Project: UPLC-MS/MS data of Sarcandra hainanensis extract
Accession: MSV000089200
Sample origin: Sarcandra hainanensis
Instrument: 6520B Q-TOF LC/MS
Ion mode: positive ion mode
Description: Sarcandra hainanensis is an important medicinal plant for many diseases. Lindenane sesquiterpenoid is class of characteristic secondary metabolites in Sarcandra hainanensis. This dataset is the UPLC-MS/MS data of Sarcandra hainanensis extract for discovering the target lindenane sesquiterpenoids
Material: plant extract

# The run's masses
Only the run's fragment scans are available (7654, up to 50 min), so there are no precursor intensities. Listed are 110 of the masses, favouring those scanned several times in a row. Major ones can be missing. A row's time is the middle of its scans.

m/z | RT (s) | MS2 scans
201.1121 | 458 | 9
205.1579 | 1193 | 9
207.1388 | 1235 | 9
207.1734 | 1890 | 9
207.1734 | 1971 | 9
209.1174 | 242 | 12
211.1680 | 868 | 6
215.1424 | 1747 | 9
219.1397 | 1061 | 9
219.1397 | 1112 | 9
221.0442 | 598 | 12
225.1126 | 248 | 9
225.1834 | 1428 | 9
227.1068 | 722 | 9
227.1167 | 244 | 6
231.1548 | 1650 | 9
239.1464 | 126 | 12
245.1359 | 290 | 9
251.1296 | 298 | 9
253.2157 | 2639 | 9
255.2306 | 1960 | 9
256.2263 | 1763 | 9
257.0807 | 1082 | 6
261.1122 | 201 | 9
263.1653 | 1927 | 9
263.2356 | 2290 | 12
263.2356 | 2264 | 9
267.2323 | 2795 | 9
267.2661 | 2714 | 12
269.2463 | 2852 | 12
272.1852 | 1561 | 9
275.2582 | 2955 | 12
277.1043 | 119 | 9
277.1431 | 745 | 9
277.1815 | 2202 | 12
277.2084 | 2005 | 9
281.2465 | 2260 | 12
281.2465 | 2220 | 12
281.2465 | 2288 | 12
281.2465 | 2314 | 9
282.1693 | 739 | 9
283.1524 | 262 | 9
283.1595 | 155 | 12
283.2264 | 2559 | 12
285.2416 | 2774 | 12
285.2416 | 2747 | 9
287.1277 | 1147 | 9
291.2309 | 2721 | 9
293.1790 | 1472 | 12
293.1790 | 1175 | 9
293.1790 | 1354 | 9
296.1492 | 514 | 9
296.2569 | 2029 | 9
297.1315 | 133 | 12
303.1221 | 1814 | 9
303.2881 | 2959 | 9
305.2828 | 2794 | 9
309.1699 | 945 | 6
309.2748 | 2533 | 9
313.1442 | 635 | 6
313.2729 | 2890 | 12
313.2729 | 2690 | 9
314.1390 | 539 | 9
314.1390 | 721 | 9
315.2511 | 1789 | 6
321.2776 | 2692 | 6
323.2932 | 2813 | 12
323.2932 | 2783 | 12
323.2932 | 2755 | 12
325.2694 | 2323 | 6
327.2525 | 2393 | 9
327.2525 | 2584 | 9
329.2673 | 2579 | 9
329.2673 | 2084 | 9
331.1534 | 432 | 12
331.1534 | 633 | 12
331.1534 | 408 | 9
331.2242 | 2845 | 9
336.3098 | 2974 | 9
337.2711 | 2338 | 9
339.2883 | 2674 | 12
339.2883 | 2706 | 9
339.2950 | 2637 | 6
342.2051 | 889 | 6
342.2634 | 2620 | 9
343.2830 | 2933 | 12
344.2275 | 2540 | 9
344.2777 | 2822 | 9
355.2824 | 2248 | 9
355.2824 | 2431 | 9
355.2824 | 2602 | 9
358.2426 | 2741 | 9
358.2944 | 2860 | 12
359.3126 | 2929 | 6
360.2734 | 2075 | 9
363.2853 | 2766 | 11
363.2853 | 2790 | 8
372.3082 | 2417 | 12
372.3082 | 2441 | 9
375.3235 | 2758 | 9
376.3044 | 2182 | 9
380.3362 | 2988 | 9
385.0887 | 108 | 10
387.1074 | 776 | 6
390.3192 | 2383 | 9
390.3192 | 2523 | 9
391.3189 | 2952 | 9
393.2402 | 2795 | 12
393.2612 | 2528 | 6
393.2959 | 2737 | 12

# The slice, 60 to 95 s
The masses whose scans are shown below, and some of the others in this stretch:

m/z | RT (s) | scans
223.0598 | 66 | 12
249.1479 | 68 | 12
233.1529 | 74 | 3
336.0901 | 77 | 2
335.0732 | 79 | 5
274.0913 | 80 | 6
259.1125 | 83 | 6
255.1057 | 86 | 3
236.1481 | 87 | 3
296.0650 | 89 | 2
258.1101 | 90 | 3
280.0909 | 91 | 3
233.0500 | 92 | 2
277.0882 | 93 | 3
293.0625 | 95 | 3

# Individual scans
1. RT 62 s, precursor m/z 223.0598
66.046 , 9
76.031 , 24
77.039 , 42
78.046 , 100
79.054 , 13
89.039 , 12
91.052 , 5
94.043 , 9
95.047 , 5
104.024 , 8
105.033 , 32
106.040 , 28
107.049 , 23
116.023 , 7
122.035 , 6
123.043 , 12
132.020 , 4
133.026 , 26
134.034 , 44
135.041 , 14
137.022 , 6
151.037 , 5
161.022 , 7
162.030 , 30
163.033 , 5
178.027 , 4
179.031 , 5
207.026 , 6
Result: Putatively Isofraxidin (C11H10O5, [M+H]+): COc1cc2ccc(=O)oc2c(OC)c1O Ambiguous: Fraxidin (COc1cc2ccc(=O)oc2c(O)c1OC) fits too.
Annotated peaks:
161.022: C9H5O3+ (loss of C2H6O2)
137.022: C7H5O3+ (loss of C4H6O2)
133.026: C8H5O2+ (loss of C3H6O3)
123.043: C7H7O2+ (loss of C4H4O3)
107.049: C7H7O+ (loss of C4H4O4)
105.033: C7H5O+ (loss of C4H6O4)
89.039: C7H5+ (loss of C4H6O5)
79.054: C6H7+ (loss of C5H4O5)
77.039: C6H5+ (loss of C5H6O5)

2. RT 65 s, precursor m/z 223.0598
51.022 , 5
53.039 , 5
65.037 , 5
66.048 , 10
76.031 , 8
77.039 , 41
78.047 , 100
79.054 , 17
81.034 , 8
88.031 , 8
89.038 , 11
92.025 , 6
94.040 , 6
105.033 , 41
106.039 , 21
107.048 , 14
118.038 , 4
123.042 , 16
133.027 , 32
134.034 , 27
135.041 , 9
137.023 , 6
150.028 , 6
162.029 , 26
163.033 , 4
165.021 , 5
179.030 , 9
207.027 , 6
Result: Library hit: Isofraxidin; C11H10O5; [M+H]+; c1cc2cc(OC)c(O)c(OC)c2oc1=O. The spectrum does not separate it from Fraxidin (COc1cc2ccc(=O)oc2c(O)c1OC).
Annotated peaks:
207.027: C10H7O5+ (loss of CH4)
137.023: C7H5O3+ (loss of C4H6O2)
133.027: C8H5O2+ (loss of C3H6O3)
123.042: C7H7O2+ (loss of C4H4O3)
107.048: C7H7O+ (loss of C4H4O4)
105.033: C7H5O+ (loss of C4H6O4)
89.038: C7H5+ (loss of C4H6O5)
81.034: C5H5O+ (loss of C6H6O4)
79.054: C6H7+ (loss of C5H4O5)
77.039: C6H5+ (loss of C5H6O5)
53.039: C4H5+ (loss of C7H6O5)

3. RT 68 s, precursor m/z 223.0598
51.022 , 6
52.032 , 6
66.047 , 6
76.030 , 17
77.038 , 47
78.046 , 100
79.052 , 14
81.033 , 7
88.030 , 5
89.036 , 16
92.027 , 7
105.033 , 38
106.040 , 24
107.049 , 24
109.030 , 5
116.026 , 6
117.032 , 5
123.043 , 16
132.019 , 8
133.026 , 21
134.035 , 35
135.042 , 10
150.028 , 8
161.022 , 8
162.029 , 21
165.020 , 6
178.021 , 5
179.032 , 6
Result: [M+H]+ of Isofraxidin (C11H10O5); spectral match. COc1cc2ccc(=O)oc2c(OC)c1O The isomer Fraxidin (COc1cc2ccc(=O)oc2c(O)c1OC) fits about as well.
Annotated peaks:
179.032: C9H7O4+ (loss of C2H4O)
161.022: C9H5O3+ (loss of C2H6O2)
135.042: C8H7O2+ (loss of C3H4O3)
133.026: C8H5O2+ (loss of C3H6O3)
123.043: C7H7O2+ (loss of C4H4O3)
117.032: C8H5O+ (loss of C3H6O4)
107.049: C7H7O+ (loss of C4H4O4)
105.033: C7H5O+ (loss of C4H6O4)
81.033: C5H5O+ (loss of C6H6O4)
77.038: C6H5+ (loss of C5H6O5)

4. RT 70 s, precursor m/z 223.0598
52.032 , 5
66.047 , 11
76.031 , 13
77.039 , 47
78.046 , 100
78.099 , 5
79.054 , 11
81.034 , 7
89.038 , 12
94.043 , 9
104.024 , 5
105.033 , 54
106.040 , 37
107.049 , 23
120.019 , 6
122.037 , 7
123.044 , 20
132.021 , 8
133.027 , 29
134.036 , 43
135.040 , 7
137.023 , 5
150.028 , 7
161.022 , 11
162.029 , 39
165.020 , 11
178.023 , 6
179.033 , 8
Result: Isofraxidin, C11H10O5, [M+H]+, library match (level 2). SMILES COc1cc2ccc(=O)oc2c(OC)c1O Alternative with the same formula: Fraxidin (COc1cc2ccc(=O)oc2c(O)c1OC).
Annotated peaks:
179.033: C9H7O4+ (loss of C2H4O)
161.022: C9H5O3+ (loss of C2H6O2)
137.023: C7H5O3+ (loss of C4H6O2)
133.027: C8H5O2+ (loss of C3H6O3)
123.044: C7H7O2+ (loss of C4H4O3)
107.049: C7H7O+ (loss of C4H4O4)
105.033: C7H5O+ (loss of C4H6O4)
89.038: C7H5+ (loss of C4H6O5)
81.034: C5H5O+ (loss of C6H6O4)
79.054: C6H7+ (loss of C5H4O5)
77.039: C6H5+ (loss of C5H6O5)

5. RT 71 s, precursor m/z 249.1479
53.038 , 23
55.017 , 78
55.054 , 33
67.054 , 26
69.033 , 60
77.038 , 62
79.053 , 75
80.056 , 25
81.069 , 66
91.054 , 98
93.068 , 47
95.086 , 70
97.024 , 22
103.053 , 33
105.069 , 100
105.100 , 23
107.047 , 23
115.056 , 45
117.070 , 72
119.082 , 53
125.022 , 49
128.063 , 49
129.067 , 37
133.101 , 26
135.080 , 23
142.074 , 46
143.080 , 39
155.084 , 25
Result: C15H21O3+; most likely C15H20O3 as [M+H]+. No structure assigned.
Annotated peaks:
155.084: C12H11+
135.080: C9H11O+ (loss of C6H10O2)
125.022: C6H5O3+ (loss of C9H16)
117.070: C9H9+ (loss of C6H12O3)
107.047: C7H7O+ (loss of C8H14O2)
105.069: C8H9+ (loss of C7H12O3)
103.053: C8H7+ (loss of C7H14O3)
95.086: C7H11+ (loss of C8H10O3)
93.068: C7H9+ (loss of C8H12O3)
91.054: C7H7+ (loss of C8H14O3)
81.069: C6H9+ (loss of C9H12O3)
79.053: C6H7+ (loss of C9H14O3)
77.038: C6H5+ (loss of C9H16O3)
69.033: C4H5O+ (loss of C11H16O2)
67.054: C5H7+ (loss of C10H14O3)
55.054: C4H7+ (loss of C11H14O3)
55.017: C3H3O+ (loss of C12H18O2)
53.038: C4H5+ (loss of C11H16O3)

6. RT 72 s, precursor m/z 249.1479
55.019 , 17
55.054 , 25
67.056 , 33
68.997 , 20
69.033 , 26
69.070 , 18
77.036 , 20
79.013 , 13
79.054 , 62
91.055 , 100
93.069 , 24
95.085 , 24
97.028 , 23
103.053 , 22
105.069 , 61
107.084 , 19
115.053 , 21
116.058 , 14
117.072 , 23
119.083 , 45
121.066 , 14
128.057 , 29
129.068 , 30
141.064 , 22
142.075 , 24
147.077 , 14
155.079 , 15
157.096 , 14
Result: C15H21O3+; most likely C15H20O3 as [M+H]+. No structure assigned. Class: Prenol lipids.
Annotated peaks:
121.066: C8H9O+ (loss of C7H12O2)
115.053: C9H7+ (loss of C6H14O3)
107.084: C8H11+ (loss of C7H10O3)
105.069: C8H9+ (loss of C7H12O3)
103.053: C8H7+ (loss of C7H14O3)
97.028: C5H5O2+ (loss of C10H16O)
95.085: C7H11+ (loss of C8H10O3)
93.069: C7H9+ (loss of C8H12O3)
91.055: C7H7+ (loss of C8H14O3)
79.054: C6H7+ (loss of C9H14O3)
69.070: C5H9+ (loss of C10H12O3)
69.033: C4H5O+ (loss of C11H16O2)
68.997: C3HO2+ (loss of C12H20O)
55.054: C4H7+ (loss of C11H14O3)

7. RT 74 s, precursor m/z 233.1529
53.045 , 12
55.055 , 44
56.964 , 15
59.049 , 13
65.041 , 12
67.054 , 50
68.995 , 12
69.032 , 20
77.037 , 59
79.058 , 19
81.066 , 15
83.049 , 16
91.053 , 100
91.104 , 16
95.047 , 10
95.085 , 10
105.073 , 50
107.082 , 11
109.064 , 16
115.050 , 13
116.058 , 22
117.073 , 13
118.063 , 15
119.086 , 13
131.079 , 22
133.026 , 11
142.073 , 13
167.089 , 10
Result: C15H21O2+; most likely C15H20O2 as [M+H]+. No structure assigned.
Annotated peaks:
119.086: C9H11+ (loss of C6H10O2)
109.064: C7H9O+ (loss of C8H12O)
95.085: C7H11+ (loss of C8H10O2)
91.053: C7H7+ (loss of C8H14O2)
83.049: C5H7O+ (loss of C10H14O)
77.037: C6H5+ (loss of C9H16O2)
69.032: C4H5O+ (loss of C11H16O)
67.054: C5H7+ (loss of C10H14O2)
59.049: C3H7O+ (loss of C12H14O)
55.055: C4H7+ (loss of C11H14O2)

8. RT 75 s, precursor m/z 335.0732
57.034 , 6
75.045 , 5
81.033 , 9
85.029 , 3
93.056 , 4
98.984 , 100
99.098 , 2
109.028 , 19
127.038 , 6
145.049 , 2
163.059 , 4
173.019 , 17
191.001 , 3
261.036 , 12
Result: C9H20O11P+; most likely C9H19O11P as [M+H]+. No structure assigned. Class: Glycerophospholipids.
Annotated peaks:
261.036: C6H14O9P+ (loss of C3H6O2)
173.019: C3H10O6P+ (loss of C6H10O5)
127.038: C6H7O3+
109.028: C6H5O2+
98.984: H4O4P+
81.033: C5H5O+
75.045: C3H7O2+
57.034: C3H5O+
Candidates for C9H19O11P [M+H]+, with the chance of each:
Glycerylphosphoinositol, O=P(O)(OCC(O)CO)OC1C(O)C(O)C(O)C(O)C1O: 0.39
O=P(O)(OCC(O)CO)OC1OC(CO)C(O)C(O)C1O: 0.04
O=P(O)(OC(CO)CO)OC1C(O)C(O)C(O)C(O)C1O (in silico): 0.03
not listed: 0.54

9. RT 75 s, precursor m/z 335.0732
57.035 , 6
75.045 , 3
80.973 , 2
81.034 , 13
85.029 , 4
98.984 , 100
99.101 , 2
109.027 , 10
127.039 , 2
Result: C9H20O11P+; most likely C9H19O11P as [M+H]+. No structure assigned.
Annotated peaks:
109.027: C6H5O2+
98.984: H4O4P+
85.029: C4H5O2+
81.034: C5H5O+
57.035: C3H5O+
Candidates for C9H19O11P [M+H]+, with the chance of each:
Glycerylphosphoinositol, O=P(O)(OCC(O)CO)OC1C(O)C(O)C(O)C(O)C1O: 0.39
O=P(O)(OCC(O)CO)OC1OC(CO)C(O)C(O)C1O: 0.04
O=P(O)(OC(CO)CO)OC1C(O)C(O)C(O)C(O)C1O (in silico): 0.03
not listed: 0.54

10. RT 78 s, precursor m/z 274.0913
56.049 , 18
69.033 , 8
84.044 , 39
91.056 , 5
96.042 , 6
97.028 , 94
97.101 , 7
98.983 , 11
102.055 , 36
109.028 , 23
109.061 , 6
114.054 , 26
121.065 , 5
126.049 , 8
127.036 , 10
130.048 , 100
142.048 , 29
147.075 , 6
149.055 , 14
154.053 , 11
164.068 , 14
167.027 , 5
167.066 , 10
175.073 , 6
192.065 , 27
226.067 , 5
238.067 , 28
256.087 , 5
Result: Composition C11H16NO7+; not identified further.
Annotated peaks:
192.065: C10H10NO3+
142.048: C6H8NO3+ (loss of C5H8O4)
130.048: C5H8NO3+ (loss of C6H8O4)
121.065: C8H9O+ (loss of C3H7NO6)
114.054: C5H8NO2+ (loss of C6H8O5)
109.028: C6H5O2+ (loss of C5H11NO5)
102.055: C4H8NO2+ (loss of C7H8O5)
97.101: C7H13+ (loss of C4H3NO7)
97.028: C5H5O2+ (loss of C6H11NO5)
84.044: C4H6NO+ (loss of C7H10O6)
69.033: C4H5O+
56.049: C3H6N+
Candidates for C11H17NO8 [M+H-H2O]+, with the chance of each:
N-Fructosyl pyroglutamate, O=C(O)C1CCC(=O)N1CC1(O)OC(CO)C(O)C1O: 0.12
O=C(O)C1CCC(=O)N1CC1(O)OCC(O)C(O)C1O: 0.07
O=C(CN1C(=O)CCC1C(=O)O)C(O)C(O)C(O)CO: 0.04
not listed: 0.77

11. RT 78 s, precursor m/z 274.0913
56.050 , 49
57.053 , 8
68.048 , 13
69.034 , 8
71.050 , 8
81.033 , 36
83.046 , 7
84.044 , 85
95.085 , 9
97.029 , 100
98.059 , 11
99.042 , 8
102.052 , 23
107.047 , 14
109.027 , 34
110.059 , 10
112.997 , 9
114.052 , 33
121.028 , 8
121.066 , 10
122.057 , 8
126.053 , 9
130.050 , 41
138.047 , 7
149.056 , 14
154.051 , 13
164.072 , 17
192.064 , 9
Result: Composition C11H16NO7+; not identified further.
Annotated peaks:
192.064: C10H10NO3+
130.050: C5H8NO3+ (loss of C6H8O4)
126.053: C6H8NO2+ (loss of C5H8O5)
121.066: C8H9O+ (loss of C3H7NO6)
121.028: C7H5O2+ (loss of C4H11NO5)
110.059: C6H8NO+ (loss of C5H8O6)
109.027: C6H5O2+ (loss of C5H11NO5)
99.042: C5H7O2+ (loss of C6H9NO5)
98.059: C5H8NO+ (loss of C6H8O6)
97.029: C5H5O2+ (loss of C6H11NO5)
95.085: C7H11+ (loss of C4H5NO7)
84.044: C4H6NO+ (loss of C7H10O6)
81.033: C5H5O+ (loss of C6H11NO6)
71.050: C4H7O+
69.034: C4H5O+
68.048: C4H6N+
56.050: C3H6N+
Candidates for C11H17NO8 [M+H-H2O]+, with the chance of each:
O=C(O)C1CCC(=O)N1CC1(O)OCC(O)C(O)C1O: 0.08
N-Fructosyl pyroglutamate, O=C(O)C1CCC(=O)N1CC1(O)OC(CO)C(O)C1O: 0.04
not listed: 0.88

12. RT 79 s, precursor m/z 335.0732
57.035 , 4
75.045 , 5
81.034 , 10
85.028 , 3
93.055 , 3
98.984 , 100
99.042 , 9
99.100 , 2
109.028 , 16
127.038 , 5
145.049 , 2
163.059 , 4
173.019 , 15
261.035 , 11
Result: C9H20O11P+; most likely C9H19O11P as [M+H]+. No structure assigned. Class: Glycerophospholipids.
Annotated peaks:
261.035: C6H14O9P+ (loss of C3H6O2)
173.019: C3H10O6P+ (loss of C6H10O5)
163.059: C6H11O5+ (loss of C3H9O6P)
127.038: C6H7O3+
109.028: C6H5O2+
99.042: C5H7O2+
98.984: H4O4P+
81.034: C5H5O+
75.045: C3H7O2+
57.035: C3H5O+
Candidates for C9H19O11P [M+H]+, with the chance of each:
Glycerylphosphoinositol, O=P(O)(OCC(O)CO)OC1C(O)C(O)C(O)C(O)C1O: 0.39
O=P(O)(OCC(O)CO)OC1OC(CO)C(O)C(O)C1O: 0.04
O=P(O)(OC(CO)CO)OC1C(O)C(O)C(O)C(O)C1O (in silico): 0.03
not listed: 0.54

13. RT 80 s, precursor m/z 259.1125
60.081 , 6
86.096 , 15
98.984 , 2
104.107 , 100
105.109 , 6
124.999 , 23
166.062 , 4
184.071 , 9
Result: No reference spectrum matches. No confident formula. Small ions: 104.107 C5H14NO+, 86.096 C5H12N+, 60.081 C3H10N+. Possible markers: 104.107 (choline).

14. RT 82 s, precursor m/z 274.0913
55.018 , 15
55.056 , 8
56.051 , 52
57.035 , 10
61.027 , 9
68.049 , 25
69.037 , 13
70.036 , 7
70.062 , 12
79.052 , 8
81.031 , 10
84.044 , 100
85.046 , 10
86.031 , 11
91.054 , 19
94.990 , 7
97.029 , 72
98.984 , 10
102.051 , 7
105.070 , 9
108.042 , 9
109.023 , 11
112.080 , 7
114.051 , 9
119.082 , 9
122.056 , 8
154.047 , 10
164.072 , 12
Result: Ion formula probably C11H16NO7+.
Annotated peaks:
105.070: C8H9+ (loss of C3H7NO7)
97.029: C5H5O2+ (loss of C6H11NO5)
91.054: C7H7+ (loss of C4H9NO7)
84.044: C4H6NO+ (loss of C7H10O6)
68.049: C4H6N+
61.027: C2H5O2+
55.018: C3H3O+

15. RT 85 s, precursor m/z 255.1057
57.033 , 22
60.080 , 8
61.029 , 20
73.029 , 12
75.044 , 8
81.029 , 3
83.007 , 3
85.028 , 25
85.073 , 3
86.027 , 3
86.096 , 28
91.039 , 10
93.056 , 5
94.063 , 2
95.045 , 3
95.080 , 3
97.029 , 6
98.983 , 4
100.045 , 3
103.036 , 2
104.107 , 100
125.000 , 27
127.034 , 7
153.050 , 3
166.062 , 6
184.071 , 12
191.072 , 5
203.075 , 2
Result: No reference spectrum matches. No confident formula. Small ions: 104.107 C5H14NO+, 75.044 C3H7O2+, 73.029 C3H5O2+, 61.029 C2H5O2+, 60.080 C3H10N+, 57.033 C3H5O+. Possible markers: 104.107 (choline).

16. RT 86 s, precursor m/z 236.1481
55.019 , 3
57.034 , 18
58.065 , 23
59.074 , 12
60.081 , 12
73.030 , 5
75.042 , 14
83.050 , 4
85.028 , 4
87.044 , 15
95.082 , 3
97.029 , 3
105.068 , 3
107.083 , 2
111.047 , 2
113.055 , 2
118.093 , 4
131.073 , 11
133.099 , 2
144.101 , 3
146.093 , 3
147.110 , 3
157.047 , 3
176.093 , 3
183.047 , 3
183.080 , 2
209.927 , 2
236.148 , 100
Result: Likely C[N+](C)(C)C(CCOCC(O)CO)C(=O)[O-] (C10H21NO5, [M+H]+).
Annotated peaks:
236.148: C10H22NO5+ precursor
144.101: C7H14NO2+ (*CCC(C(=O)[O-])[N+](C)(C)C)
97.029: C5H5O2+
87.044: C4H7O2+ (loss of C6H15NO3)
85.028: C4H5O2+
83.050: C5H7O+
75.042: C3H7O2+ (loss of C7H15NO3)
60.081: C3H10N+ protonated trimethylamine
58.065: C3H8N+ (loss of C7H14O5)
57.034: C3H5O+ (loss of C7H17NO4)
55.019: C3H3O+
Candidates for C10H21NO5 [M+H]+, with the chance of each:
C[N+](C)(C)C(CCOCC(O)CO)C(=O)[O-]: 0.72
not listed: 0.28

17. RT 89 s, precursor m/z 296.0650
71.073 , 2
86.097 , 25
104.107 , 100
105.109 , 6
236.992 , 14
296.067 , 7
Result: Best structure, with high confidence: Glycero-3-phosphocholine, C[N+](C)(C)CCOP(=O)([O-])OCC(O)CO (C8H20NO6P, [M+K]+). Class: Glycerophospholipids.
Annotated peaks:
296.067: C8H20KNO6P+ precursor
236.992: C5H11KO6P+ (*CCOP(=O)([O-])OCC(O)CO)
104.107: C5H14NO+ choline
86.097: C5H12N+
Candidates for C8H20NO6P [M+K]+, with the chance of each:
Glycero-3-phosphocholine, C[N+](C)(C)CCOP(=O)([O-])OCC(O)CO: 0.95
not listed: 0.05

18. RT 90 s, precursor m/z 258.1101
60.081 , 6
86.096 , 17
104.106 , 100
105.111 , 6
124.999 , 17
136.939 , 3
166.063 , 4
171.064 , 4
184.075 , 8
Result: Appears at about the same time as scan 17, and together they fit one molecule, C8H20NO6P, as [M+K]+ there and [M+H]+ here. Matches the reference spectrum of Glycero-3-phosphocholine. Formula C8H20NO6P, ion [M+H]+, structure C(O)(CO)COP(=O)([O-])OCC[N+](C)(C)C.
Annotated peaks:
166.063: C5H13NO3P+ (loss of C3H8O3)
124.999: C2H6O4P+ (loss of C6H15NO2)
104.106: C5H14NO+ (loss of C3H7O5P)
86.096: C5H12N+ (loss of C3H9O6P)
60.081: C3H10N+ (loss of C5H11O6P)

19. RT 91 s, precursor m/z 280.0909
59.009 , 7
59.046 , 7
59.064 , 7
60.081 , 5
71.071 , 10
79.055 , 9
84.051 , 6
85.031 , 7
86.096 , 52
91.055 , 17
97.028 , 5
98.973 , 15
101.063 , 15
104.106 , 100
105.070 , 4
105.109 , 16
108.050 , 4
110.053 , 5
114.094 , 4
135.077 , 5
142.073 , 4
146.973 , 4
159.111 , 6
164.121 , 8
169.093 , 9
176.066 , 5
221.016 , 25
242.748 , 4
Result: Elutes with scan 17, and the two masses fit one molecule, C8H20NO6P, as [M+K]+ there and [M+Na]+ here. Tentatively Glycero-3-phosphocholine, C[N+](C)(C)CCOP(=O)([O-])OCC(O)CO (C8H20NO6P, [M+Na]+). Class: Glycerophospholipids.
Annotated peaks:
221.016: C5H11NaO6P+ (loss of C3H9N)
104.106: C5H14NO+ (loss of C3H6NaO5P)
97.028: C5H5O2+
91.055: C7H7+
86.096: C5H12N+ (loss of C3H8NaO6P)
79.055: C6H7+
60.081: C3H10N+
Candidates for C8H20NO6P [M+Na]+, with the chance of each:
Glycero-3-phosphocholine, C[N+](C)(C)CCOP(=O)([O-])OCC(O)CO: 0.58
beta-glycerylphosphocholine, C[N+](C)(C)CCOP(=O)([O-])OC(CO)CO: 0.10
not listed: 0.32

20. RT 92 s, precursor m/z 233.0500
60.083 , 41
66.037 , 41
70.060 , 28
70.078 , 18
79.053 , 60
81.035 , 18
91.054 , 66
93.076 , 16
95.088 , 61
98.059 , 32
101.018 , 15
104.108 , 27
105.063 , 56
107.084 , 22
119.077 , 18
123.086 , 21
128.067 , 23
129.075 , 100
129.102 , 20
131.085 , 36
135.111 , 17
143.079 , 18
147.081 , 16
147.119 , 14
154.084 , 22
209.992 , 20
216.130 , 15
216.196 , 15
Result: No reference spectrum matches. No confident formula.

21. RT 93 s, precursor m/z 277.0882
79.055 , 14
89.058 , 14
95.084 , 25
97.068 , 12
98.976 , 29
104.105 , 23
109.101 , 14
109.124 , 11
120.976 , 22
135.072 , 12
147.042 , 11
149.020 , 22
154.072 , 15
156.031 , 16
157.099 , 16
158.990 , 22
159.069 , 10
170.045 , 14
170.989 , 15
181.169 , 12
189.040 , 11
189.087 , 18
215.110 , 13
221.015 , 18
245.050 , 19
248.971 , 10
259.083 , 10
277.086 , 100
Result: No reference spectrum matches. No confident formula. Small ions: 109.101 C8H13+, 89.058 C4H9O2+, 79.055 C6H7+. Possible markers: 89.058 (polyethylene glycol unit).

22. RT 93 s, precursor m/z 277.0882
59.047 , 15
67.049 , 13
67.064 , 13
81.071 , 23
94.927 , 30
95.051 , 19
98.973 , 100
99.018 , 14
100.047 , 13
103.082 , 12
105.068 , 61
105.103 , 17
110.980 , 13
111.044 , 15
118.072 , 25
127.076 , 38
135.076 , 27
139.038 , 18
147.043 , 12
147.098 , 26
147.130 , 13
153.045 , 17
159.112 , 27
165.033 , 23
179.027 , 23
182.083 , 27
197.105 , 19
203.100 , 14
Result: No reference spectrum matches. No confident formula. Small ions: 127.076 C7H11O2+, 81.071 C6H9+.

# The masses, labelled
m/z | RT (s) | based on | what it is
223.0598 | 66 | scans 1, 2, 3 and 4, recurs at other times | putatively Isofraxidin or an isomer, C11H10O5 [M+H]+ (perhaps background, or a peak's tail)
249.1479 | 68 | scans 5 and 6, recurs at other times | probably C15H20O3 [M+H]+ (perhaps background, or a peak's tail)
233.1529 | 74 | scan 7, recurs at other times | probably C15H20O2 [M+H]+ (perhaps background, or a peak's tail)
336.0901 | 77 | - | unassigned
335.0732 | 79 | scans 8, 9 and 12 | probably C9H19O11P [M+H]+
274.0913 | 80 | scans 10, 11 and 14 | C11H16NO7+
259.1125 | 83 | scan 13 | unassigned
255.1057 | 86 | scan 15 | unassigned
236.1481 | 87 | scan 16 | likely C[N+](C)(C)C(CCOCC(O)CO)C(=O)[O-], C10H21NO5 [M+H]+
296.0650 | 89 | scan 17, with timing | probably [M+K]+ of the molecule that gives 258.1101 (putatively Glycero-3-phosphocholine)
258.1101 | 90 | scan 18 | putatively Glycero-3-phosphocholine, C8H20NO6P [M+H]+
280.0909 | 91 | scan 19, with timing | probably [M+Na]+ of the molecule that gives 258.1101 (putatively Glycero-3-phosphocholine)
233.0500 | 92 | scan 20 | unassigned
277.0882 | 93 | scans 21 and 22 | unassigned
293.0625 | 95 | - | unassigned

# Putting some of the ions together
- At 90 s, 3 masses probably come from one molecule, putatively Glycero-3-phosphocholine (C8H20NO6P): 258.1101 [M+H]+, 280.0909 [M+Na]+ and 296.0650 [M+K]+.